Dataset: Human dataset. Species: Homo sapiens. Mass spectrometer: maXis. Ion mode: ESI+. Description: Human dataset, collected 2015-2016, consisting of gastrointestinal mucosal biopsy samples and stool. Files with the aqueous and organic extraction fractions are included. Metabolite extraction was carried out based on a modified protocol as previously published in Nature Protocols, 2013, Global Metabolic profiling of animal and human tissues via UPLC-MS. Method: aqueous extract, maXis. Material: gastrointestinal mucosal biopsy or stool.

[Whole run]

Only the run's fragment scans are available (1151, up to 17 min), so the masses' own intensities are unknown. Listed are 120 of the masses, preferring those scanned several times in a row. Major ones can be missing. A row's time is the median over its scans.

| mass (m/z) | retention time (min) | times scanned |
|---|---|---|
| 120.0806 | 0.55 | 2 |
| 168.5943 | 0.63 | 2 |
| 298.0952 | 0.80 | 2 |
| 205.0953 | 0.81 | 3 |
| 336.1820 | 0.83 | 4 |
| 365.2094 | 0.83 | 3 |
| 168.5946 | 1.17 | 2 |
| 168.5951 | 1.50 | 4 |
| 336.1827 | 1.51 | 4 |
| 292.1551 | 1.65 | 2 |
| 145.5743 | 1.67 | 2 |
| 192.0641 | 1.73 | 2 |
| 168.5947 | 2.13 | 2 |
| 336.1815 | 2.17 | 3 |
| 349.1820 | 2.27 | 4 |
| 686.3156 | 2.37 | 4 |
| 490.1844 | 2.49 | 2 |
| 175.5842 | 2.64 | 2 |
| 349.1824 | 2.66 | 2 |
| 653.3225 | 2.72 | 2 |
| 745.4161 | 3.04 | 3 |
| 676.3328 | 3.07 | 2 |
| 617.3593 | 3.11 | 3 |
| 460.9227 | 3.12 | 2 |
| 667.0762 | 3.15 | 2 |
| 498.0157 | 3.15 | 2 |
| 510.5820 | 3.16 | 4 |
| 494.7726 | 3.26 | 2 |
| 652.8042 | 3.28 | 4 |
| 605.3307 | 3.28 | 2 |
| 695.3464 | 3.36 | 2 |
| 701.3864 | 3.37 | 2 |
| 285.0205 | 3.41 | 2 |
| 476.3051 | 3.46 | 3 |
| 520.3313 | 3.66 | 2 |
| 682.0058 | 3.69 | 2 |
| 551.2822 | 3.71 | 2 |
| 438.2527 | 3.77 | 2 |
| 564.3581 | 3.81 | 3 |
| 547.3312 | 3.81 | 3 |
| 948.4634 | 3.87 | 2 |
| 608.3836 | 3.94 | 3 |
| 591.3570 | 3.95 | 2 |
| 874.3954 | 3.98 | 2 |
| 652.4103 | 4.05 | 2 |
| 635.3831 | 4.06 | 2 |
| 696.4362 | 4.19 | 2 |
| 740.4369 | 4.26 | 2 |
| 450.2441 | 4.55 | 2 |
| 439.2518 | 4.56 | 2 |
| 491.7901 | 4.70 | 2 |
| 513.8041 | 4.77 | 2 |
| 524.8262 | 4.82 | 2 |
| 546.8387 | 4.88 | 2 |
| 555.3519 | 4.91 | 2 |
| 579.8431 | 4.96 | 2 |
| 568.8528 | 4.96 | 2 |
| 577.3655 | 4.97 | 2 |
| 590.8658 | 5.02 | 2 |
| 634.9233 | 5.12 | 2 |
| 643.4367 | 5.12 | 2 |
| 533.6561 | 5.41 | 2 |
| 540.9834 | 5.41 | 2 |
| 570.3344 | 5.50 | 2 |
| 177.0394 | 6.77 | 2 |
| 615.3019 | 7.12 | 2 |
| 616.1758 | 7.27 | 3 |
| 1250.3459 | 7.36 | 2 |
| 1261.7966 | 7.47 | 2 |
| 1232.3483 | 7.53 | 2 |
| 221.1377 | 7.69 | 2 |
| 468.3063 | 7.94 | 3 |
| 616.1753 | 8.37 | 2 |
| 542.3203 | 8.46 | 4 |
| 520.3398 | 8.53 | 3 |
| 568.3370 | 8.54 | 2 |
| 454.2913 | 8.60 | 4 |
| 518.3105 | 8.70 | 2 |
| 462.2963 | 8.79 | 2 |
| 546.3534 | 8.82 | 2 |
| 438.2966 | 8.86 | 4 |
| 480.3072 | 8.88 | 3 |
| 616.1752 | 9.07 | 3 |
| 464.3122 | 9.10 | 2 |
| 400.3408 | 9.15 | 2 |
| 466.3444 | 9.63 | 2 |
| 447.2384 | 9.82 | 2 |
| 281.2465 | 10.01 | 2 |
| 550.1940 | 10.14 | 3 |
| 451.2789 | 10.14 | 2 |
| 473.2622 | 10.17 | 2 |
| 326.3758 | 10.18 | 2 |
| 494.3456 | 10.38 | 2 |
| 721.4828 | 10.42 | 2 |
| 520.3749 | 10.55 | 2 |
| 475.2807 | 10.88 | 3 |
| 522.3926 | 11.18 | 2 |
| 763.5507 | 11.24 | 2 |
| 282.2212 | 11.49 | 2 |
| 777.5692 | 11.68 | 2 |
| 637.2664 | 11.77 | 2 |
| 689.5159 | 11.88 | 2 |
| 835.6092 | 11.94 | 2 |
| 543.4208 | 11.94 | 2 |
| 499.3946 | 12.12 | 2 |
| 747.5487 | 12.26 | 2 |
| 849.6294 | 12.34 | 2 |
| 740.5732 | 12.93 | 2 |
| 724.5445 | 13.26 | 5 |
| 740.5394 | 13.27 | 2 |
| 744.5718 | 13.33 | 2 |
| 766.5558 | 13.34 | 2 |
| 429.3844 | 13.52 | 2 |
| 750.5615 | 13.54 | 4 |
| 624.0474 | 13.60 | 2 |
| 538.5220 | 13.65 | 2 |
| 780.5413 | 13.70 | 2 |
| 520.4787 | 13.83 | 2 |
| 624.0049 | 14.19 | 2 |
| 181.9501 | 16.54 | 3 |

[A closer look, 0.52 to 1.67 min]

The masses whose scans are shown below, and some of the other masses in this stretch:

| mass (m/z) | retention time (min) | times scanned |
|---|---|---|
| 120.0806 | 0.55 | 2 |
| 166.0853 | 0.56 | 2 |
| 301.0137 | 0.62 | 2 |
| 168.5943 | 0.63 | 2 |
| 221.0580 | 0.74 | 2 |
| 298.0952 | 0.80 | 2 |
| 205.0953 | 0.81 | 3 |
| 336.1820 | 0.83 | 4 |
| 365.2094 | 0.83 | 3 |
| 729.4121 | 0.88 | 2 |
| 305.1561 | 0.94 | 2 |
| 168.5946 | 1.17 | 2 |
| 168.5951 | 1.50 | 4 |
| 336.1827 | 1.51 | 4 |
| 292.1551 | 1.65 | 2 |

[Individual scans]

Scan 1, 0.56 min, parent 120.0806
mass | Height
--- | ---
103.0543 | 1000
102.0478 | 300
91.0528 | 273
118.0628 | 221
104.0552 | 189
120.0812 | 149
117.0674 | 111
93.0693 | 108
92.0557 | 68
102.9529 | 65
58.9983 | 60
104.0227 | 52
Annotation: Ion formula C8H10N+; adduct and structure open. This scan alone may not settle the call.
Peak formulas, by exact mass: 120.0812 precursor; 103.0543 C8H7+ (NH3 lost); 93.0693 C7H9+ (HCN lost); 91.0528 C7H7+ (CH3N lost)

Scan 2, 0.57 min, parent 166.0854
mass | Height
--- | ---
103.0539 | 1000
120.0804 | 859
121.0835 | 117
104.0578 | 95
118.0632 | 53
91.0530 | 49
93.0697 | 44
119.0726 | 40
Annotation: Best structure, with high confidence: Phenylalanine, NC(Cc1ccccc1)C(=O)O (C9H11NO2, [M+H]+).
Candidates for C9H11NO2 [M+H]+, with the chance of each: Phenylalanine, NC(Cc1ccccc1)C(=O)O (0.92); something else (0.08)
Peak formulas, by exact mass: 120.0804 C8H10N+ phenylalanine immonium; 103.0539 C8H7+ (CH5NO2 lost); 93.0697 C7H9+ from *Cc1ccccc1; 91.0530 C7H7+ benzyl/tropylium

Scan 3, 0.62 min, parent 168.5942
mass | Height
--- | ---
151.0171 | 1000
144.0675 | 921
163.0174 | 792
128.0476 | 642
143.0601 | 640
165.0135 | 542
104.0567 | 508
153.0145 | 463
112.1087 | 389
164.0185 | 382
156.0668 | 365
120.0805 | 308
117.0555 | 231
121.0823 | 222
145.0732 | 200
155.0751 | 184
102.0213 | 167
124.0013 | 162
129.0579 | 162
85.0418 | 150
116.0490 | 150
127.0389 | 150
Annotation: No formula scored well. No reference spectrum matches.

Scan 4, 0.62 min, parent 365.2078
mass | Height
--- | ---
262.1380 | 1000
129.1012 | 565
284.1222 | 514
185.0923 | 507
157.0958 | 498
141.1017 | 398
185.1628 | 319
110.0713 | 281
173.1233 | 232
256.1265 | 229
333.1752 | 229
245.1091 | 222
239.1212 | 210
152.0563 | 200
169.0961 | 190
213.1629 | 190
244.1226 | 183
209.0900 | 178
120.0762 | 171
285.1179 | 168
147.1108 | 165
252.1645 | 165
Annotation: No formula scored well. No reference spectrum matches.

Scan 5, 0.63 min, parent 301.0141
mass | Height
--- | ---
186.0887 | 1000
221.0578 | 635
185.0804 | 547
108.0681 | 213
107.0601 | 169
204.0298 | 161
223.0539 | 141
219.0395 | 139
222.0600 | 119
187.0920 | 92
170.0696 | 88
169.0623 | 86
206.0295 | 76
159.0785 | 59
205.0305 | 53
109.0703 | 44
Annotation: Losses from the precursor: SO3 to 221.0578. Ranked ion formulas (unconfirmed): C10H10ClN4O3S+, score 0.08. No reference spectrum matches.

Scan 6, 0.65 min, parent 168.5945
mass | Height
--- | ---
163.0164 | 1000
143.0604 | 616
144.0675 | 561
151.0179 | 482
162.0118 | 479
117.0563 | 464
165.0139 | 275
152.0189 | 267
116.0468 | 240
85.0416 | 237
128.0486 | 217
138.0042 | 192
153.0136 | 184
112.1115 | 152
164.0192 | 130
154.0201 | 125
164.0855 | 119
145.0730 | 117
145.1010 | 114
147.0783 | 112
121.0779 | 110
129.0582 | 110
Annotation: No formula scored well. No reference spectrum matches.

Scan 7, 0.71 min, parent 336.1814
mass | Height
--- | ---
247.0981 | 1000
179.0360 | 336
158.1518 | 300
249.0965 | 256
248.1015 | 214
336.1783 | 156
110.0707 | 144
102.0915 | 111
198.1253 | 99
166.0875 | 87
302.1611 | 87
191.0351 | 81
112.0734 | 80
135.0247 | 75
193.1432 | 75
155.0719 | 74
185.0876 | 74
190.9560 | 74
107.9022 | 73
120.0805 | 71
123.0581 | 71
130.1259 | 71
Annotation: Tentatively Hydroxychloroquine, CCN(CCO)CCCC(C)Nc1ccnc2cc(Cl)ccc12 (C18H26ClN3O, [M+H]+). Class: Quinolines and derivatives.
Candidates for C18H26ClN3O [M+H]+, with the chance of each: Hydroxychloroquine, CCN(CCO)CCCC(C)Nc1ccnc2cc(Cl)ccc12 (0.58); CCN(CCO)CCCC(C)Nc1ccnc2ccc(Cl)cc12 (0.04); something else (0.38)
Peak formulas, by exact mass: 247.0981 C14H16ClN2+ (C4H11NO lost); 191.0351 C10H8ClN2+ (C8H19NO lost); 179.0360 C9H8ClN2+ (C9H19NO lost); 123.0581 C5H12ClO+; 120.0805 C8H10N+; 110.0707 C5H8N3+; 102.0915 C5H12NO+

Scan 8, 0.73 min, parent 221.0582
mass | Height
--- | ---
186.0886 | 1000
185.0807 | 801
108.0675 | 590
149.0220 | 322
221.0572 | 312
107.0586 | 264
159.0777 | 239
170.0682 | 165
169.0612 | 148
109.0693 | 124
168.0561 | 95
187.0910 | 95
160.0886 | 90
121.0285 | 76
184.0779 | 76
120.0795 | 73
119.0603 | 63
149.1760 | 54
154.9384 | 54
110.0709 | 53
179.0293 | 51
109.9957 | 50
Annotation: Ion C10H10ClN4+, likely [M+H]+ of C10H9ClN4; structure open.
Candidates for C10H9ClN4 [M+H]+, with the chance of each: 4-N-(6-chloropyridazin-3-yl)benzene-1,4-diamine, Nc1ccc(Nc2ccc(Cl)nn2)cc1 (0.22); something else (0.78)
Peak formulas, by exact mass: 221.0572 precursor; 185.0807 C10H9N4+ (HCl lost); 120.0795 C8H10N+ (C2ClN3 lost); 119.0603 C7H7N2+ (C3H3ClN2 lost)

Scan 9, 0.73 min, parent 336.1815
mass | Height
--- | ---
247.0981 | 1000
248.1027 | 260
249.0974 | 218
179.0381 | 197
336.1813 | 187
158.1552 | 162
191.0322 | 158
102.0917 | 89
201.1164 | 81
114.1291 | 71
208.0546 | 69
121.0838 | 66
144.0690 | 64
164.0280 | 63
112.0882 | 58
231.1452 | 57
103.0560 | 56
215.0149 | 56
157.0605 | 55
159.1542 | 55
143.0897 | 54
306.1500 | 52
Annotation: Tentatively Hydroxychloroquine, CCN(CCO)CCCC(C)Nc1ccnc2cc(Cl)ccc12 (C18H26ClN3O, [M+H]+).
Candidates for C18H26ClN3O [M+H]+, with the chance of each: Hydroxychloroquine, CCN(CCO)CCCC(C)Nc1ccnc2cc(Cl)ccc12 (0.58); CCN(CCO)CCCC(C)Nc1ccnc2ccc(Cl)cc12 (0.04); something else (0.38)
Peak formulas, by exact mass: 336.1813 precursor; 247.0981 C14H16ClN2+ (C4H11NO lost); 201.1164 C10H18ClN2+ (C8H9NO lost); 179.0381 C9H8ClN2+ (C9H19NO lost); 102.0917 C5H12NO+

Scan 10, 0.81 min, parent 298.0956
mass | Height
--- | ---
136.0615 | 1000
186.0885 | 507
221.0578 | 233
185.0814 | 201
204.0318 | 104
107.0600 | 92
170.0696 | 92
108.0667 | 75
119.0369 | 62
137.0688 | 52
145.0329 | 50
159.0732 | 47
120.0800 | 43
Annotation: No formula scored well. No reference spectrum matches.

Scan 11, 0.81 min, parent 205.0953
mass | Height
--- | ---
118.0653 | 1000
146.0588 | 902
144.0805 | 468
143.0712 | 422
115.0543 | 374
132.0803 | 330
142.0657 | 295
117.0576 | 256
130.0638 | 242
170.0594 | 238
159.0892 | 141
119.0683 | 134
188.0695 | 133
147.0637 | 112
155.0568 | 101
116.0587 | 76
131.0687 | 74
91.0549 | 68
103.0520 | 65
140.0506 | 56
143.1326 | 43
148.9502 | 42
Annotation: Neutral formula C11H12N2O2 ([M+H]+); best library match Tryptophan, SMILES NC(Cc1c[nH]c2ccccc12)C(=O)O.
Peak formulas, by exact mass: 188.0695 C11H10NO2+ (NH3 lost); 170.0594 C11H8NO+ (H2O + NH3 lost); 146.0588 C9H8NO+ (C2H5NO lost); 144.0805 C10H10N+ (CH3NO2 lost); 142.0657 C10H8N+ (CH5NO2 lost); 132.0803 C9H10N+ from *Cc1c[nH]c2ccccc12; 130.0638 C9H8N+ indolylmethyl (quinolinium); 118.0653 C8H8N+ from *c1c[nH]c2ccccc12; 115.0543 C9H7+ (C2H6N2O2 lost); 91.0549 C7H7+ (C4H6N2O2 lost)

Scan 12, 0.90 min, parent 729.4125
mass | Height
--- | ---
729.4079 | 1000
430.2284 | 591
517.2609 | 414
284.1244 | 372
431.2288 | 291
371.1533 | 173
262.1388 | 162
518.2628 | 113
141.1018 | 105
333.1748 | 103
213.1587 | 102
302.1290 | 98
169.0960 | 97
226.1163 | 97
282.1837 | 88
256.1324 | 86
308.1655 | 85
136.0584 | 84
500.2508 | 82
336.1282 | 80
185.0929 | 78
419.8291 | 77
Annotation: Ion C32H57N8O11+, likely [M+H]+ of C32H56N8O11; structure open.
Peak formulas, by exact mass: 729.4079 precursor; 282.1837 C19H24NO+; 256.1324 C16H18NO2+; 213.1587 C11H21N2O2+; 185.0929 C8H13N2O3+; 169.0960 C8H13N2O2+; 141.1018 C7H13N2O+

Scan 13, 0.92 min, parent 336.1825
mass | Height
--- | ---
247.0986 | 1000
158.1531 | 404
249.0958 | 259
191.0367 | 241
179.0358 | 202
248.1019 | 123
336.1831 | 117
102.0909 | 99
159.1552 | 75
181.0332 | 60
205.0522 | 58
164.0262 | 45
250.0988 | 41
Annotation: Level 3: C18H26ClN3O | [M+H]+ | Hydroxychloroquine or isomer | CCN(CCO)CCCC(C)Nc1ccnc2cc(Cl)ccc12.
Peak formulas, by exact mass: 336.1831 precursor; 247.0986 C14H16ClN2+ (C4H11NO lost); 205.0522 C11H10ClN2+ (C7H17NO lost); 191.0367 C10H8ClN2+ (C8H19NO lost); 179.0358 C9H8ClN2+ (C9H19NO lost); 158.1531 C9H20NO+ (C9H7ClN2 lost); 102.0909 C5H12NO+

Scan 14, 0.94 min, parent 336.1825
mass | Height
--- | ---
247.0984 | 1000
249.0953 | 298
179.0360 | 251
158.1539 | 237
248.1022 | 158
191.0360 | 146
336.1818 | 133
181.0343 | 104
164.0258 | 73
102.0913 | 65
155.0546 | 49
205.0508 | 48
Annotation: C18H26ClN3O, [M+H]+: Hydroxychloroquine or an isomer (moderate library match). C(CO)N(CC)CCCC(C)Nc1ccnc2cc(Cl)ccc12.
Peak formulas, by exact mass: 336.1818 precursor; 247.0984 C14H16ClN2+ (C4H11NO lost); 205.0508 C11H10ClN2+ (C7H17NO lost); 191.0360 C10H8ClN2+ (C8H19NO lost); 179.0360 C9H8ClN2+ (C9H19NO lost); 164.0258 C9H7ClN+ (C9H20N2O lost); 158.1539 C9H20NO+ (C9H7ClN2 lost); 102.0913 C5H12NO+

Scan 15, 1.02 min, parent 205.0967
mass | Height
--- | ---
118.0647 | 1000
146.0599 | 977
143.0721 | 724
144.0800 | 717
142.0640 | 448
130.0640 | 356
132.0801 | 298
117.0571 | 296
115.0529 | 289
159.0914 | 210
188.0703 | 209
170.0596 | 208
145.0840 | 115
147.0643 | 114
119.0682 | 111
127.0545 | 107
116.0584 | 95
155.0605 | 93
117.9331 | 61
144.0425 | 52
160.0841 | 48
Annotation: Neutral formula C11H12N2O2 ([M+H]+); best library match Tryptophan, SMILES O=C(O)C(N)Cc1c[nH]c2ccccc12.
Peak formulas, by exact mass: 188.0703 C11H10NO2+ (NH3 lost); 170.0596 C11H8NO+ (H2O + NH3 lost); 159.0914 C10H11N2+ tryptophan immonium; 146.0599 C9H8NO+ (C2H5NO lost); 144.0800 C10H10N+ (CH3NO2 lost); 142.0640 C10H8N+ (CH5NO2 lost); 132.0801 C9H10N+ from *Cc1c[nH]c2ccccc12; 130.0640 C9H8N+ indolylmethyl (quinolinium); 127.0545 C10H7+ (CH6N2O2 lost); 118.0647 C8H8N+ from *c1c[nH]c2ccccc12; 115.0529 C9H7+ (C2H6N2O2 lost)

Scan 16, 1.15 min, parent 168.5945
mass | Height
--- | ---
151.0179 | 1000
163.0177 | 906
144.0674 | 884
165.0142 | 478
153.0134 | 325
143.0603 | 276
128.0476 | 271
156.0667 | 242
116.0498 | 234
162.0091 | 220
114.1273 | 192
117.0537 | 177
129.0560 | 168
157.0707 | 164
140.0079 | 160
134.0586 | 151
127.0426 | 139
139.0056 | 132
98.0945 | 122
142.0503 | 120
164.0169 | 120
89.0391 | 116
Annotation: No formula scored well. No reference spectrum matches.

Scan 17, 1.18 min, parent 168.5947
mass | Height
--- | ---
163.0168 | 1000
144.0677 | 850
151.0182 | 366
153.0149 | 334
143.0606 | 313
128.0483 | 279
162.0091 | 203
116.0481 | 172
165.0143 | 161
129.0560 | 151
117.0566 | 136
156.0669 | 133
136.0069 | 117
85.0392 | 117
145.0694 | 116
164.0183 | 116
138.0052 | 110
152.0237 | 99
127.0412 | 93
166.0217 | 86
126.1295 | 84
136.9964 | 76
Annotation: No formula scored well. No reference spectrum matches.

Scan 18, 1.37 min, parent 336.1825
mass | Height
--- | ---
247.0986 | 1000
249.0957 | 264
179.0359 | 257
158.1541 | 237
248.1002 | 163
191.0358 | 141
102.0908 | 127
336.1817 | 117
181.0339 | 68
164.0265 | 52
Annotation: Tentative: Hydroxychloroquine (C18H26ClN3O, [M+H]+), CCN(CCO)CCCC(C)Nc1ccnc2cc(Cl)ccc12, or a close isomer.
Peak formulas, by exact mass: 336.1817 precursor; 247.0986 C14H16ClN2+ (C4H11NO lost); 191.0358 C10H8ClN2+ (C8H19NO lost); 179.0359 C9H8ClN2+ (C9H19NO lost); 164.0265 C9H7ClN+ (C9H20N2O lost); 158.1541 C9H20NO+ (C9H7ClN2 lost); 102.0908 C5H12NO+

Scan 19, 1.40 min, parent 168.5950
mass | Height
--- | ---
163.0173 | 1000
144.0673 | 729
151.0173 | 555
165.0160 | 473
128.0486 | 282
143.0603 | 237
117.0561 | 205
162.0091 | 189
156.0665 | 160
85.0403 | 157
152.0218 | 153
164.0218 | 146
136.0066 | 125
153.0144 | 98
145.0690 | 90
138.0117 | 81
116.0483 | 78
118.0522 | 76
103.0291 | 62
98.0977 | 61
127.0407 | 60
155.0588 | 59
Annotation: No formula scored well. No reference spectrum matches.

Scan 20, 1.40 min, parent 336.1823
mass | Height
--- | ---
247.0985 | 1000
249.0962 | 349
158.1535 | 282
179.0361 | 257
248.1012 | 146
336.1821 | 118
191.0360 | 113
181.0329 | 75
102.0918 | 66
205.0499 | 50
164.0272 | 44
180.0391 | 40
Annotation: Tentatively Hydroxychloroquine, CCN(CCO)CCCC(C)Nc1ccnc2cc(Cl)ccc12 (C18H26ClN3O, [M+H]+).
Candidates for C18H26ClN3O [M+H]+, with the chance of each: Hydroxychloroquine, CCN(CCO)CCCC(C)Nc1ccnc2cc(Cl)ccc12 (0.65); something else (0.35)
Peak formulas, by exact mass: 336.1821 precursor; 247.0985 C14H16ClN2+ (C4H11NO lost); 191.0360 C10H8ClN2+ (C8H19NO lost); 179.0361 C9H8ClN2+ (C9H19NO lost); 158.1535 C9H20NO+ (C9H7ClN2 lost); 102.0918 C5H12NO+

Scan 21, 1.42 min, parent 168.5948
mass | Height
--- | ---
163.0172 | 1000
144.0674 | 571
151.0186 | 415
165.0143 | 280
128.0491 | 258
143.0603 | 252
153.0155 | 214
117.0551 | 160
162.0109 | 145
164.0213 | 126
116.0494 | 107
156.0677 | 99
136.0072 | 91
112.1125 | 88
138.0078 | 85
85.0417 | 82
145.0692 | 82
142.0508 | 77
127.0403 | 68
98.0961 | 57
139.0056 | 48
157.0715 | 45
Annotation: No formula scored well. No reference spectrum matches.

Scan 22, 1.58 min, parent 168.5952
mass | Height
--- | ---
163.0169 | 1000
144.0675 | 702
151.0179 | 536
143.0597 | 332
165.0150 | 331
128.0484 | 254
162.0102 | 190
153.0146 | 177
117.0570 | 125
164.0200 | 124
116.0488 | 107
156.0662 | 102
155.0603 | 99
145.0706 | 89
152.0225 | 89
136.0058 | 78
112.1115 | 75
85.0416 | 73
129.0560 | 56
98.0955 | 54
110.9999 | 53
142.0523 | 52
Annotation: No formula scored well. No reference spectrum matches.

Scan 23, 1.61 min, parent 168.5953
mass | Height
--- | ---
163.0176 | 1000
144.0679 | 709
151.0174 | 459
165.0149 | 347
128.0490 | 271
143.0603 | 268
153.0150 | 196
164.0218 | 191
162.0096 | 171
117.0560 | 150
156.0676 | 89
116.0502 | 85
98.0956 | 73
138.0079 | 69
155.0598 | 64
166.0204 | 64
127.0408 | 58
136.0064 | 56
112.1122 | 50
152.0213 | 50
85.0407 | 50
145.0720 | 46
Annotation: No formula scored well. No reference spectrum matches.

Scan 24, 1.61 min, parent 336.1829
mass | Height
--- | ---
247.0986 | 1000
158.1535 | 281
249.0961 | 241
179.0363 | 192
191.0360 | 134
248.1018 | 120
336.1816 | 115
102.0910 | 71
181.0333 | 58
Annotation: C18H26ClN3O, [M+H]+: Hydroxychloroquine or an isomer (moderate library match). CCN(CCO)CCCC(C)Nc1ccnc2cc(Cl)ccc12.
Peak formulas, by exact mass: 336.1816 precursor; 247.0986 C14H16ClN2+ (C4H11NO lost); 191.0360 C10H8ClN2+ (C8H19NO lost); 179.0363 C9H8ClN2+ (C9H19NO lost); 158.1535 C9H20NO+ (C9H7ClN2 lost); 102.0910 C5H12NO+

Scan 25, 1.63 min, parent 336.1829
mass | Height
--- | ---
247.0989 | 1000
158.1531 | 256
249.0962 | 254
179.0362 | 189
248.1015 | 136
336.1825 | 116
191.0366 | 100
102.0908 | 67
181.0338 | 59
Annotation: Level 3: C18H26ClN3O | [M+H]+ | Hydroxychloroquine or isomer | C(CO)N(CC)CCCC(C)Nc1ccnc2cc(Cl)ccc12.
Peak formulas, by exact mass: 336.1825 precursor; 247.0989 C14H16ClN2+ (C4H11NO lost); 191.0366 C10H8ClN2+ (C8H19NO lost); 179.0362 C9H8ClN2+ (C9H19NO lost); 158.1531 C9H20NO+ (C9H7ClN2 lost); 102.0908 C5H12NO+

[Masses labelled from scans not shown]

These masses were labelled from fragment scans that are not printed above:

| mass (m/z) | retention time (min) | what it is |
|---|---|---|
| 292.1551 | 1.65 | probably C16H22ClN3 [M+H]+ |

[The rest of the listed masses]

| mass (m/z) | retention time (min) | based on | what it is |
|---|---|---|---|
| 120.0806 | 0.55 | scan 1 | probably C8H10N+ |
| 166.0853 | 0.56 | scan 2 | Phenylalanine, C9H11NO2 [M+H]+ |
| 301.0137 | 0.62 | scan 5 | no label |
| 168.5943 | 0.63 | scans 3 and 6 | no label |
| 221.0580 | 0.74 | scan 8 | probably C10H9ClN4 [M+H]+ |
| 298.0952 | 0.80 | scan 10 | no label |
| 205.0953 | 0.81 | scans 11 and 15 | putatively Tryptophan, C11H12N2O2 [M+H]+ |
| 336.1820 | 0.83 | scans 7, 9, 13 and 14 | tentatively Hydroxychloroquine, C18H26ClN3O [M+H]+ |
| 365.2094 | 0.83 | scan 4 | no label |
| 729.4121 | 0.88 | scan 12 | probably C32H56N8O11 [M+H]+ |
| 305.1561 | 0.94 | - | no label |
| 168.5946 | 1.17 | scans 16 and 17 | no label |
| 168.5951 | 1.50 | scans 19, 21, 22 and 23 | no label |
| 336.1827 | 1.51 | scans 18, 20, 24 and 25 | tentatively Hydroxychloroquine or an isomer, C18H26ClN3O [M+H]+ |